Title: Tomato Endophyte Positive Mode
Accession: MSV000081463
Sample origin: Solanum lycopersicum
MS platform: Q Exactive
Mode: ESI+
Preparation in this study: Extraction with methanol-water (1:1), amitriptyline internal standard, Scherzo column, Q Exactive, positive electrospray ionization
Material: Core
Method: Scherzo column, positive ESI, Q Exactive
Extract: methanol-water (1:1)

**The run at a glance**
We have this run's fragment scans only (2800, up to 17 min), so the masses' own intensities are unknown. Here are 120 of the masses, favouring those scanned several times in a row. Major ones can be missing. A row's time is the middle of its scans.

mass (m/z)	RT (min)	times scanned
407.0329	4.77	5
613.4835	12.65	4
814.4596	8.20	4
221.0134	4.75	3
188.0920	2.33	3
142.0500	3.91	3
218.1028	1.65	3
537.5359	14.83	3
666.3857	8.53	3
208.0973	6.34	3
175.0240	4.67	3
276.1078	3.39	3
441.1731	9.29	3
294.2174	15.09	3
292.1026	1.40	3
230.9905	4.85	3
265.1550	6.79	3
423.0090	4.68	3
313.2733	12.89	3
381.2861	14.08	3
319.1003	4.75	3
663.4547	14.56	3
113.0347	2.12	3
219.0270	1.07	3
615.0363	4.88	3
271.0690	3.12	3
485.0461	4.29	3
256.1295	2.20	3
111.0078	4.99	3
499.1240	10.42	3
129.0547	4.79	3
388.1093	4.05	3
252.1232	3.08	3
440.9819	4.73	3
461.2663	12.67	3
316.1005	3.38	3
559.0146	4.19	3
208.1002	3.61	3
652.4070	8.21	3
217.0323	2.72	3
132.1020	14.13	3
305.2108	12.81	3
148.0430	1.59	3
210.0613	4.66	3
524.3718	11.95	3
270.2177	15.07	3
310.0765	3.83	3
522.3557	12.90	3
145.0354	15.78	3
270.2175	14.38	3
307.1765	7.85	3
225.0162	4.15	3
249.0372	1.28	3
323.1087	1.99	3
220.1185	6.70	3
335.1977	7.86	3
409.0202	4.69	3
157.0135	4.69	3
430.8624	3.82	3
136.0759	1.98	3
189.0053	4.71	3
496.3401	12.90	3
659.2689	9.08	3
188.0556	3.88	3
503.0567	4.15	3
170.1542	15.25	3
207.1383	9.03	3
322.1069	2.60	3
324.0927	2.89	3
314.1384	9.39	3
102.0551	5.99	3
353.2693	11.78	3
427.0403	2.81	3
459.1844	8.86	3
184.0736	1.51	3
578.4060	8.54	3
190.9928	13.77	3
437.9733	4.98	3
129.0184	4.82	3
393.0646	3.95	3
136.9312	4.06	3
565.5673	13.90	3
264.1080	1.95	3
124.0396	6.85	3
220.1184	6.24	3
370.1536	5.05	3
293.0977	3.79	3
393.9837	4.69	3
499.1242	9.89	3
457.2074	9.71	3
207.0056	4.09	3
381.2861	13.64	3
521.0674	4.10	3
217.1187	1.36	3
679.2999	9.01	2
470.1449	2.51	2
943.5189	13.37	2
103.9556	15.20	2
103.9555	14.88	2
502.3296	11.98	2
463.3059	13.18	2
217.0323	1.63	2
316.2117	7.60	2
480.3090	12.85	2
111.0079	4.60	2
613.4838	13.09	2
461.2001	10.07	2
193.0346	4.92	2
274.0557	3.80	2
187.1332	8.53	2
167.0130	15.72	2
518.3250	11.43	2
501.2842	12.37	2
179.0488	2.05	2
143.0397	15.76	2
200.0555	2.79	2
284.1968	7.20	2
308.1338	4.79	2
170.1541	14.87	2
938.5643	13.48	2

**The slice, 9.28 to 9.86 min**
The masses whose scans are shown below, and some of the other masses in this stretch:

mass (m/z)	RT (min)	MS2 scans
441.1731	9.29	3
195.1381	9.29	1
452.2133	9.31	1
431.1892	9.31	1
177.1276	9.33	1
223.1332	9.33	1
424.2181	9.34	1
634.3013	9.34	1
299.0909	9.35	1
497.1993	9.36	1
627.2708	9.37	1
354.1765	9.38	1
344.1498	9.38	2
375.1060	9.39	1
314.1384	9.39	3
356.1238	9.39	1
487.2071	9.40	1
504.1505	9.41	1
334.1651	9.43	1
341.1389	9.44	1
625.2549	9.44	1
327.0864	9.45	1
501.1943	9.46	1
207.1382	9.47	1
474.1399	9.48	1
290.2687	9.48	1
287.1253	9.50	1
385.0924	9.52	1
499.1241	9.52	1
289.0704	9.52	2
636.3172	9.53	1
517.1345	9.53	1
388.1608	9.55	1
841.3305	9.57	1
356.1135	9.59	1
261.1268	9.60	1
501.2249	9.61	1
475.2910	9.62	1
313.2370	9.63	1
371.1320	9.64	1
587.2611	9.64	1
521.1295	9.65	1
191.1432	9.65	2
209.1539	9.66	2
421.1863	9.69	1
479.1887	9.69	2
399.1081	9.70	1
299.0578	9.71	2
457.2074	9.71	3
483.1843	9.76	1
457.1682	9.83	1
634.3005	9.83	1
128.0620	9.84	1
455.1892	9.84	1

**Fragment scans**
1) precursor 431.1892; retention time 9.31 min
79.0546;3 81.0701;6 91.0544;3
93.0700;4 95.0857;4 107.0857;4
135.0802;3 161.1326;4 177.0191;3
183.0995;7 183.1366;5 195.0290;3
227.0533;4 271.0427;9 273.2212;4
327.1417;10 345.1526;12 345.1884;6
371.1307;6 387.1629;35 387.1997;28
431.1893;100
Tentative formulas, best first: C18H32NaO10+, score 0.41; C24H31O5S+, score 0.40. Precursor loses CO2 to 387.1997, C3H2O3 to 345.1884. Fragments with one fitting formula: 161.1326 C12H17+, 107.0857 C8H11+, 95.0857 C7H11+, 93.0700 C7H9+, 91.0544 C7H7+, 81.0701 C6H9+, 79.0546 C6H7+.

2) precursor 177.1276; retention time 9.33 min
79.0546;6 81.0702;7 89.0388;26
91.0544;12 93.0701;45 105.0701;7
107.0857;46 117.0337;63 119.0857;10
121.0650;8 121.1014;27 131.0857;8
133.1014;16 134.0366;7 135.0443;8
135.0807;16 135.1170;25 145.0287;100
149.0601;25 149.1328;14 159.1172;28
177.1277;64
Ion formula C12H17O+; adduct and structure open. Estimated probability 1.00.
Peak assignments: 79.0546 = C6H7+ | 81.0702 = C6H9+ | 89.0388 = C7H5+ | 91.0544 = C7H7+ | 93.0701 = C7H9+ | 105.0701 = C8H9+ | 107.0857 = C8H11+ | 119.0857 = C9H11+ | 121.0650 = C8H9O+ | 121.1014 = C9H13+ | 131.0857 = C10H11+ | 133.1014 = C10H13+ | 135.0807 = C9H11O+ | 135.1170 = C10H15+ | 149.1328 = C11H17+ | 159.1172 = C12H15+ | 177.1277 = C12H17O+ (precursor)

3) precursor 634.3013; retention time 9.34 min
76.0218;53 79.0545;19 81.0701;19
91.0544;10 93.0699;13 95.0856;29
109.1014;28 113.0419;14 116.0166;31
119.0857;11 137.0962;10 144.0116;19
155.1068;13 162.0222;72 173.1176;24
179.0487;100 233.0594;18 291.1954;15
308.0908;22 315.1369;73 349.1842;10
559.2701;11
Ion formula probably C28H48N3O11S+. Estimated probability 0.74. Class: Carboxylic acids and derivatives.
Peak assignments: 76.0218 = C2H6NS+ | 79.0545 = C6H7+ | 81.0701 = C6H9+ | 91.0544 = C7H7+ | 93.0699 = C7H9+ | 95.0856 = C7H11+ | 109.1014 = C8H13+ | 113.0419 = C6H9S+ | 116.0166 = C4H6NOS+ | 119.0857 = C9H11+ | 137.0962 = C9H13O+ | 144.0116 = C5H6NO2S+ | 155.1068 = C9H15O2+ | 162.0222 = C5H8NO3S+ | 173.1176 = C9H17O3+ | 291.1954 = C18H27O3+ | 315.1369 = C14H23N2O4S+ | 349.1842 = C20H29O3S+ | 559.2701 = C26H43N2O9S+

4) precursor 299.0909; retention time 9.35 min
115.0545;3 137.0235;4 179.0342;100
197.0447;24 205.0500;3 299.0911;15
Ion formula probably C17H15O5+. Estimated probability 0.51.
Peak assignments: 179.0342 = C9H7O4+ | 197.0447 = C9H9O5+ | 299.0911 = C17H15O5+ (precursor)

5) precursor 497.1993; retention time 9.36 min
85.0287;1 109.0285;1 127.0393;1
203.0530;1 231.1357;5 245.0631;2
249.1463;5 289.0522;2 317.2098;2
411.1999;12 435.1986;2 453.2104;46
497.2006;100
Likely formula C22H34O11 ([M+Na]+, ion C22H34NaO11+). Estimated probability 0.89.
Peak assignments: 231.1357 = C13H20NaO2+ | 245.0631 = C8H14NaO7+ | 249.1463 = C13H22NaO3+ | 289.0522 = C9H14NaO9+ | 411.1999 = C19H32NaO8+ | 435.1986 = C21H32NaO8+ | 453.2104 = C21H34NaO9+ | 497.2006 = C22H34NaO11+ (precursor)

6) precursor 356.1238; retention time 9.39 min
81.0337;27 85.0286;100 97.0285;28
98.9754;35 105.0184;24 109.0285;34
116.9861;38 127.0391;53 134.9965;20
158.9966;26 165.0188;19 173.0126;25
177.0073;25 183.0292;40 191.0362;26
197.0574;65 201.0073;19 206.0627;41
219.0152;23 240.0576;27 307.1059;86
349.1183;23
Fragments with one fitting formula: 127.0391 C6H7O3+, 109.0285 C6H5O2+, 105.0184 C3H5O4+, 97.0285 C5H5O2+, 85.0286 C4H5O2+, 81.0337 C5H5O+.

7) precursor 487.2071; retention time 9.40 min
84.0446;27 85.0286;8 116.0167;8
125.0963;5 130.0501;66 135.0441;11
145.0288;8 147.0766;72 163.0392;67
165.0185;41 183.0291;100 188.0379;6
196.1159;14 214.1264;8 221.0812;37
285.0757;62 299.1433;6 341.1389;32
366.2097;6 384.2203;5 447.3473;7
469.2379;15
Fragments with one fitting formula: 147.0766 C5H11N2O3+, 130.0501 C5H8NO3+, 125.0963 C8H13O+, 85.0286 C4H5O2+, 84.0446 C4H6NO+.

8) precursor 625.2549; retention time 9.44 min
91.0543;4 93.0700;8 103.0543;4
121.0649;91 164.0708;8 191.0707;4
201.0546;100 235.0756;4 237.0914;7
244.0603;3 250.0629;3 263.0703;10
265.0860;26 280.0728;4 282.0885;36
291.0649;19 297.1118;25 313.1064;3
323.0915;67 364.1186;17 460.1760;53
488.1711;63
[M+H]+ of C36H36N2O8; a weak lead is Cannabisin D, COc1cc(C2c3cc(O)c(OC)cc3C=C(C(=O)NCCc3ccc(O)cc3)C2C(=O)NCCc2ccc(O)cc2)ccc1O or something close to it. Estimated probability 0.52.
Candidates for C36H36N2O8 [M+H]+, with the chance of each: Cannabisin D, COc1cc(C2c3cc(O)c(OC)cc3C=C(C(=O)NCCc3ccc(O)cc3)C2C(=O)NCCc2ccc(O)cc2)ccc1O: 0.32 | COc1cc(C2c3cc(O)c(OC)cc3C(=CC(=O)NCCc3ccc(O)cc3)C2C(=O)NCCc2ccc(O)cc2)ccc1O: 0.08 | Grossamide or its isomer, COc1cc(C2Oc3c(OC)cc(C=CC(=O)NCCc4ccc(O)cc4)cc3C2C(=O)NCCc2ccc(O)cc2)ccc1O: 0.06 | Heliotropamide, COc1cc(C=C2C(=O)N(CCc3ccc(O)cc3)C(c3ccc(O)c(OC)c3)C2C(=O)NCCc2ccc(O)cc2)ccc1O: 0.03 | COc1cc(C=C(C(=O)NCCc2ccc(O)cc2)C(=Cc2ccc(O)c(OC)c2)C(=O)NCCc2ccc(O)cc2)ccc1O: 0.03 | not listed: 0.48
Peak assignments: 91.0543 = C7H7+ | 93.0700 = C7H9+ | 103.0543 = C8H7+ | 121.0649 = C8H9O+ | 164.0708 = C9H10NO2+ | 191.0707 = C11H11O3+ | 201.0546 = C12H9O3+ | 235.0756 = C16H11O2+ | 237.0914 = C16H13O2+ | 263.0703 = C17H11O3+ | 265.0860 = C17H13O3+ | 282.0885 = C17H14O4+• | 291.0649 = C18H11O4+ | 297.1118 = C18H17O4+ | 323.0915 = C19H15O5+ | 364.1186 = C21H18NO5+ | 460.1760 = C27H26NO6+ | 488.1711 = C28H26NO7+

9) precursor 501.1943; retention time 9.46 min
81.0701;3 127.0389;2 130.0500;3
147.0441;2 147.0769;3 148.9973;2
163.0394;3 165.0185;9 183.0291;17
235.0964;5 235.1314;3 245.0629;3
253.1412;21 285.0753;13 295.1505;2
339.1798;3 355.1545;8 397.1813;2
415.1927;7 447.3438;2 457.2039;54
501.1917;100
Precursor loses CO2 to 457.2039, C3H2O3 to 415.1927. Fragments with one fitting formula: 147.0769 C5H11N2O3+, 130.0500 C5H8NO3+.

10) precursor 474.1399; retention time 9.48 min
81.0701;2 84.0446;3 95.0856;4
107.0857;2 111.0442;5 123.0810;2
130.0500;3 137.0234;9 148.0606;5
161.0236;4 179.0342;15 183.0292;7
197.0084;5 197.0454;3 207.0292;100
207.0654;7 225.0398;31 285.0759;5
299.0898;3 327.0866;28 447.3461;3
Ion formula probably C23H24NO10+. Estimated probability 0.82.
Peak assignments: 95.0856 = C7H11+ | 111.0442 = C6H7O2+ | 137.0234 = C7H5O3+ | 148.0606 = C5H10NO4+ | 179.0342 = C9H7O4+ | 183.0292 = C8H7O5+ | 197.0084 = C8H5O6+ | 207.0292 = C10H7O5+ | 207.0654 = C11H11O4+ | 225.0398 = C10H9O6+ | 285.0759 = C16H13O5+ | 327.0866 = C18H15O6+

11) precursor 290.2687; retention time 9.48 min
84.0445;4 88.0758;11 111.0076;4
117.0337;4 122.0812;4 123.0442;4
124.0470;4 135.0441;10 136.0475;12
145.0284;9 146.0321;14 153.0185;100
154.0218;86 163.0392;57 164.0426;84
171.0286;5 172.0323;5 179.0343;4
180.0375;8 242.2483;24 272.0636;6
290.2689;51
Ion formula probably C16H36NO3+. A better scan would help confirm this. Much of the strong signal is not assigned to this ion.

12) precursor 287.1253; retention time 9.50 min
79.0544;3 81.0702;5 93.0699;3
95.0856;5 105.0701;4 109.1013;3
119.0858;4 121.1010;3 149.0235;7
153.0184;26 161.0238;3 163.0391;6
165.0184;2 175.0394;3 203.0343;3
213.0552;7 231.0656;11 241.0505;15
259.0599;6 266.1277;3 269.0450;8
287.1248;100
Reads as calcium adduct ion (CaC9H24N2O4Na+). Estimated probability 0.51.

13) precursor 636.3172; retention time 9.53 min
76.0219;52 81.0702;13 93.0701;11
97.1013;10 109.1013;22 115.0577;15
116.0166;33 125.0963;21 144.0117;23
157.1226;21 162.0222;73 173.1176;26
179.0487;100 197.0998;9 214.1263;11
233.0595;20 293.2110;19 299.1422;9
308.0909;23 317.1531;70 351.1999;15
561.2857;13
Likely formula C28H49N3O11S ([M+H]+, ion C28H50N3O11S+). Estimated probability 0.76. Class: Carboxylic acids and derivatives.
Peak assignments: 76.0219 = C2H6NS+ | 81.0702 = C6H9+ | 93.0701 = C7H9+ | 97.1013 = C7H13+ | 109.1013 = C8H13+ | 115.0577 = C6H11S+ | 116.0166 = C4H6NOS+ | 125.0963 = C8H13O+ | 144.0117 = C5H6NO2S+ | 157.1226 = C9H17O2+ | 162.0222 = C5H8NO3S+ | 173.1176 = C9H17O3+ | 197.0998 = C11H17OS+ | 214.1263 = C11H20NOS+ | 293.2110 = C18H29O3+ | 351.1999 = C20H31O3S+ | 561.2857 = C26H45N2O9S+

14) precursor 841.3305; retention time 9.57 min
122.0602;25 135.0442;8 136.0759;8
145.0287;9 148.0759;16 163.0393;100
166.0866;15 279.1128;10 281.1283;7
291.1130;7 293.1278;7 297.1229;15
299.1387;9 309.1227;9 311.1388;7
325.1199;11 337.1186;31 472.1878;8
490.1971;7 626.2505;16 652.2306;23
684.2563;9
Ion formula probably C44H49N4O13+. Estimated probability 0.74.
Peak assignments: 122.0602 = C7H8NO+ | 135.0442 = C8H7O2+ | 136.0759 = C8H10NO+ | 145.0287 = C9H5O2+ | 148.0759 = C9H10NO+ | 163.0393 = C9H7O3+ | 166.0866 = C9H12NO2+ | 279.1128 = C17H15N2O2+ | 281.1283 = C17H17N2O2+ | 291.1130 = C18H15N2O2+ | 293.1278 = C18H17N2O2+ | 297.1229 = C17H17N2O3+ | 299.1387 = C17H19N2O3+ | 309.1227 = C18H17N2O3+ | 311.1388 = C18H19N2O3+ | 325.1199 = C18H17N2O4+ | 337.1186 = C19H17N2O4+ | 472.1878 = C27H26N3O5+ | 490.1971 = C27H28N3O6+ | 626.2505 = C35H36N3O8+ | 652.2306 = C36H34N3O9+ | 684.2563 = C37H38N3O10+

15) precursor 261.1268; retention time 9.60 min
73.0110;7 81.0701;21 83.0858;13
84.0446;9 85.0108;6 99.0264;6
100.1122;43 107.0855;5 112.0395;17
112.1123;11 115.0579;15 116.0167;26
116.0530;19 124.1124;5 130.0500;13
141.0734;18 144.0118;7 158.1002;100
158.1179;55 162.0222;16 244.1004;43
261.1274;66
[M+H]+ of C11H20N2O3S; a weak lead is 2-[(2-pentyl-1,3-thiazolidine-4-carbonyl)amino]acetic acid, CCCCCC1NC(C(=O)NCC(=O)O)CS1 or something close to it. Estimated probability 0.66. Class: Carboxylic acids and derivatives.
Peak assignments: 73.0110 = C3H5S+ | 81.0701 = C6H9+ | 83.0858 = C6H11+ | 84.0446 = C4H6NO+ | 85.0108 = C4H5S+ | 99.0264 = C5H7S+ | 100.1122 = C6H14N+ | 107.0855 = C8H11+ | 112.0395 = C5H6NO2+ | 112.1123 = C7H14N+ | 115.0579 = C6H11S+ | 116.0167 = C4H6NOS+ | 116.0530 = C5H10NS+ | 124.1124 = C8H14N+ | 130.0500 = C5H8NO3+ | 141.0734 = C8H13S+ | 144.0118 = C5H6NO2S+ | 158.1002 = C8H16NS+ | 158.1179 = C8H16NO2+ | 162.0222 = C5H8NO3S+ | 244.1004 = C11H18NO3S+ | 261.1274 = C11H21N2O3S+ (precursor)

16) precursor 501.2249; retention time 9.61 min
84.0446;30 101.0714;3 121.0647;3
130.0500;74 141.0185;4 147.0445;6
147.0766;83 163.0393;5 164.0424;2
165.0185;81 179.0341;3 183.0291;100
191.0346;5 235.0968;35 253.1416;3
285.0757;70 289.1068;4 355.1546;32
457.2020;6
Tentative formulas, best first: C21H38N2NaO8S+, score 0.14; C26H33N2O8+, score 0.11. Fragments with one fitting formula: 147.0766 C5H11N2O3+, 130.0500 C5H8NO3+, 84.0446 C4H6NO+.

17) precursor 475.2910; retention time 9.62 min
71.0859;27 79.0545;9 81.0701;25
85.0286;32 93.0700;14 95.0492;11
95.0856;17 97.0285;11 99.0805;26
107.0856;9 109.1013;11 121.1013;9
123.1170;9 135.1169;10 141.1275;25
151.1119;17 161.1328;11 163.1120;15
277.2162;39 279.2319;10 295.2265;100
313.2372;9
Ion formula probably C24H43O9+. Estimated probability 0.76.
Peak assignments: 71.0859 = C5H11+ | 79.0545 = C6H7+ | 81.0701 = C6H9+ | 85.0286 = C4H5O2+ | 93.0700 = C7H9+ | 95.0492 = C6H7O+ | 95.0856 = C7H11+ | 97.0285 = C5H5O2+ | 99.0805 = C6H11O+ | 107.0856 = C8H11+ | 109.1013 = C8H13+ | 121.1013 = C9H13+ | 123.1170 = C9H15+ | 135.1169 = C10H15+ | 141.1275 = C9H17O+ | 151.1119 = C10H15O+ | 161.1328 = C12H17+ | 163.1120 = C11H15O+ | 277.2162 = C18H29O2+ | 279.2319 = C18H31O2+ | 295.2265 = C18H31O3+ | 313.2372 = C18H33O4+

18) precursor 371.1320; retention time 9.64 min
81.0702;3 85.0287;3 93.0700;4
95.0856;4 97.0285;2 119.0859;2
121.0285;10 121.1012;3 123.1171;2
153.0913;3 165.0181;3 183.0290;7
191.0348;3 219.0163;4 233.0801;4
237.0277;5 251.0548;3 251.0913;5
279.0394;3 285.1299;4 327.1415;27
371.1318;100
Tentative formulas, best first: C15H24NaO9+, score 0.28. Precursor loses CO2 to 327.1415. Fragments with one fitting formula: 123.1171 C9H15+, 121.1012 C9H13+, 119.0859 C9H11+, 97.0285 C5H5O2+, 95.0856 C7H11+, 93.0700 C7H9+, 85.0287 C4H5O2+, 81.0702 C6H9+.

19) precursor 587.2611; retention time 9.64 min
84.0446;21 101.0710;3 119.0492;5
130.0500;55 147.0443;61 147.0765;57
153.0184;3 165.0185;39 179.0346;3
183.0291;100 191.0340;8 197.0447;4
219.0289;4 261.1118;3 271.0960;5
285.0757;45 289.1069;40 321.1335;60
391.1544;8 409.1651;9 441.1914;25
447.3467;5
Tentative formulas, best first: C30H39N2O10+, score 0.26. Fragments with one fitting formula: 147.0765 C5H11N2O3+, 130.0500 C5H8NO3+, 84.0446 C4H6NO+.

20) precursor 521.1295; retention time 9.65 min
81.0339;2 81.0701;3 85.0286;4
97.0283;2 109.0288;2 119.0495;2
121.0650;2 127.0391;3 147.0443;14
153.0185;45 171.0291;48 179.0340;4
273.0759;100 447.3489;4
[M+H]+ of C24H24O13; a weak lead is O=C(O)CC(=O)OCC1OC(Oc2cc(O)c3c(c2)OC(c2ccc(O)cc2)CC3=O)C(O)C(O)C1O or something close to it. Estimated probability 0.53. Class: Flavonoids.
Candidates for C24H24O13 [M+H]+, with the chance of each: O=C(O)CC(=O)OCC1OC(Oc2cc(O)c3c(c2)OC(c2ccc(O)cc2)CC3=O)C(O)C(O)C1O: 0.29 | O=C(O)CC(=O)OCC1OC(Oc2ccc(C3CC(=O)c4c(O)cc(O)cc4O3)cc2)C(O)C(O)C1O (in silico): 0.04 | not listed: 0.67
Peak assignments: 147.0443 = C9H7O2+ | 153.0185 = C7H5O4+ | 171.0291 = C7H7O5+ | 179.0340 = C9H7O4+ | 273.0759 = C15H13O5+

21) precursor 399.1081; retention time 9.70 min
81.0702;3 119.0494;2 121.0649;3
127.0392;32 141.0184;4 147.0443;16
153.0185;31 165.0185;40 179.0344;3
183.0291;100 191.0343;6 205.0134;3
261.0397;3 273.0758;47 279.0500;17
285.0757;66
Likely formula C21H18O8 ([M+H]+, ion C21H19O8+). Estimated probability 0.87.
Peak assignments: 127.0392 = C6H7O3+ | 141.0184 = C6H5O4+ | 147.0443 = C9H7O2+ | 153.0185 = C7H5O4+ | 165.0185 = C8H5O4+ | 183.0291 = C8H7O5+ | 191.0343 = C10H7O4+ | 273.0758 = C15H13O5+ | 279.0500 = C13H11O7+ | 285.0757 = C16H13O5+

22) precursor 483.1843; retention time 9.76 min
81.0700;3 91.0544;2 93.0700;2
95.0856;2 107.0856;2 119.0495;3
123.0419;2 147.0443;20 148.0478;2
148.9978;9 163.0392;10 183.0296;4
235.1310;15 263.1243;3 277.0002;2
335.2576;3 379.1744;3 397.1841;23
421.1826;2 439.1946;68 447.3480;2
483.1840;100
Likely formula C21H32O11 ([M+Na]+, ion C21H32NaO11+). Estimated probability 0.79.
Peak assignments: 81.0700 = C6H9+ | 119.0495 = C8H7O+ | 147.0443 = C9H7O2+ | 163.0392 = C9H7O3+ | 183.0296 = C8H7O5+ | 235.1310 = C12H20NaO3+ | 397.1841 = C18H30NaO8+ | 439.1946 = C20H32NaO9+ | 483.1840 = C21H32NaO11+ (precursor)

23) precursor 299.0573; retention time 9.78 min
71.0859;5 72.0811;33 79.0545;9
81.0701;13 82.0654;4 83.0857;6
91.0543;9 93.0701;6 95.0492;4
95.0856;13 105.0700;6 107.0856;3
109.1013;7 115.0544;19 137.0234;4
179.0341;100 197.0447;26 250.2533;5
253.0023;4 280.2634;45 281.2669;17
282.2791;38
Fragments with one fitting formula: 115.0544 C9H7+, 109.1013 C8H13+, 105.0700 C8H9+, 95.0856 C7H11+, 93.0701 C7H9+, 91.0543 C7H7+, 83.0857 C6H11+, 81.0701 C6H9+, 79.0545 C6H7+, 72.0811 C4H10N+.

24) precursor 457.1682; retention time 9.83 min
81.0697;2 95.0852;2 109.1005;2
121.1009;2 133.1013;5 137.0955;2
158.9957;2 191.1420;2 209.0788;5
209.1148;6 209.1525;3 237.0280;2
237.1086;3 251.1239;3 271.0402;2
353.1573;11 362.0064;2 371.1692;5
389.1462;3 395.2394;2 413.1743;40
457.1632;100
Precursor loses C3H2O3 to 371.1692. Fragments with one fitting formula: 133.1013 C10H13+, 121.1009 C9H13+, 81.0697 C6H9+.

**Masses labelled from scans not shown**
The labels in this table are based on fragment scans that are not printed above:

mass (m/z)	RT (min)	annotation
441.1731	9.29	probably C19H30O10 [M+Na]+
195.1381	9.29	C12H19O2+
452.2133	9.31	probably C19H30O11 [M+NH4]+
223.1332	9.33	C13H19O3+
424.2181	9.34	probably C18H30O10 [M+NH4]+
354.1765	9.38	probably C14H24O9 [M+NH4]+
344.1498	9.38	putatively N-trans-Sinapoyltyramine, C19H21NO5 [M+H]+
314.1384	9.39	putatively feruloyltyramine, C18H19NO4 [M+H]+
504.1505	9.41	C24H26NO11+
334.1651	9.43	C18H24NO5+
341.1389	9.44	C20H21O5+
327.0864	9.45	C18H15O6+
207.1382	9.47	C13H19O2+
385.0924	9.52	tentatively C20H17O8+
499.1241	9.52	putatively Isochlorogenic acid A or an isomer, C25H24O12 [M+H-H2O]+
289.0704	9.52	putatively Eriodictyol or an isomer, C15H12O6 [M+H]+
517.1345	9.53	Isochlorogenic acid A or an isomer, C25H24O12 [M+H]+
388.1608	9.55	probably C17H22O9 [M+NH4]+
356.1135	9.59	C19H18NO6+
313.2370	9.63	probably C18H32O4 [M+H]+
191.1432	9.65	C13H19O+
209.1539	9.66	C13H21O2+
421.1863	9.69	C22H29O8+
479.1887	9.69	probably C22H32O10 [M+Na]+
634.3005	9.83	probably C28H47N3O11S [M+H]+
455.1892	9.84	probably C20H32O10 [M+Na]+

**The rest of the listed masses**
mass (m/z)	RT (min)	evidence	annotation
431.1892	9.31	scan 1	unknown
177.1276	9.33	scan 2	C12H17O+
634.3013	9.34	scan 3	tentatively C28H48N3O11S+
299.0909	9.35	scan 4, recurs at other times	tentatively C17H15O5+ (perhaps background, or a peak's tail)
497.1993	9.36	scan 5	probably C22H34O11 [M+Na]+
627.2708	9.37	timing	probably [2M+H]+ of the molecule that gives 314.1384 (putatively feruloyltyramine)
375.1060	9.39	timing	probably [M+K]+ of the molecule that gives 354.1765 (C14H24O9)
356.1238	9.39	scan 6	unknown
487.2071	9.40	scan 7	unknown
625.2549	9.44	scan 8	tentatively Cannabisin D or an isomer, C36H36N2O8 [M+H]+
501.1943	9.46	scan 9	unknown
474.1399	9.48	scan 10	tentatively C23H24NO10+
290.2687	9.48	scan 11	tentatively C16H36NO3+ (the spectrum may be mixed)
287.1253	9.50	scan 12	probably a calcium adduct ion
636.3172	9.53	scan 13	probably C28H49N3O11S [M+H]+
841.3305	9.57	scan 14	tentatively C44H49N4O13+
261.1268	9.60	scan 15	tentatively 2-[(2-pentyl-1,3-thiazolidine-4-carbonyl)amino]acetic acid or an isomer, C11H20N2O3S [M+H]+
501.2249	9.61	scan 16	unknown
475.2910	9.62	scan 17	tentatively C24H43O9+
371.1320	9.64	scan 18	unknown
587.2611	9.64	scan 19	unknown
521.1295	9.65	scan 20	tentatively O=C(O)CC(=O)OCC1OC(Oc2cc(O)c3c(c2)OC(c2ccc(O)cc2)CC3=O)C(O)C(O)C1O or an isomer, C24H24O13 [M+H]+
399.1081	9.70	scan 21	probably C21H18O8 [M+H]+
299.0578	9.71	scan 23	unknown
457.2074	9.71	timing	probably [M+H]+ of the molecule that gives 479.1887 (C22H32O10)
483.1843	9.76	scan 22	probably C21H32O11 [M+Na]+
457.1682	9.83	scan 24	unknown
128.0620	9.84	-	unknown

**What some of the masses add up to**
- At 9.38 min, 2 masses probably come from one molecule, C14H24O9: 354.1765 [M+NH4]+ and 375.1060 [M+K]+.
- At 9.39 min, 2 masses probably come from one molecule, putatively feruloyltyramine (C18H19NO4): 314.1384 [M+H]+ and 627.2708 [2M+H]+.
- At 9.69 min, 2 masses probably come from one molecule, C22H32O10: 479.1887 [M+Na]+ and 457.2074 [M+H]+.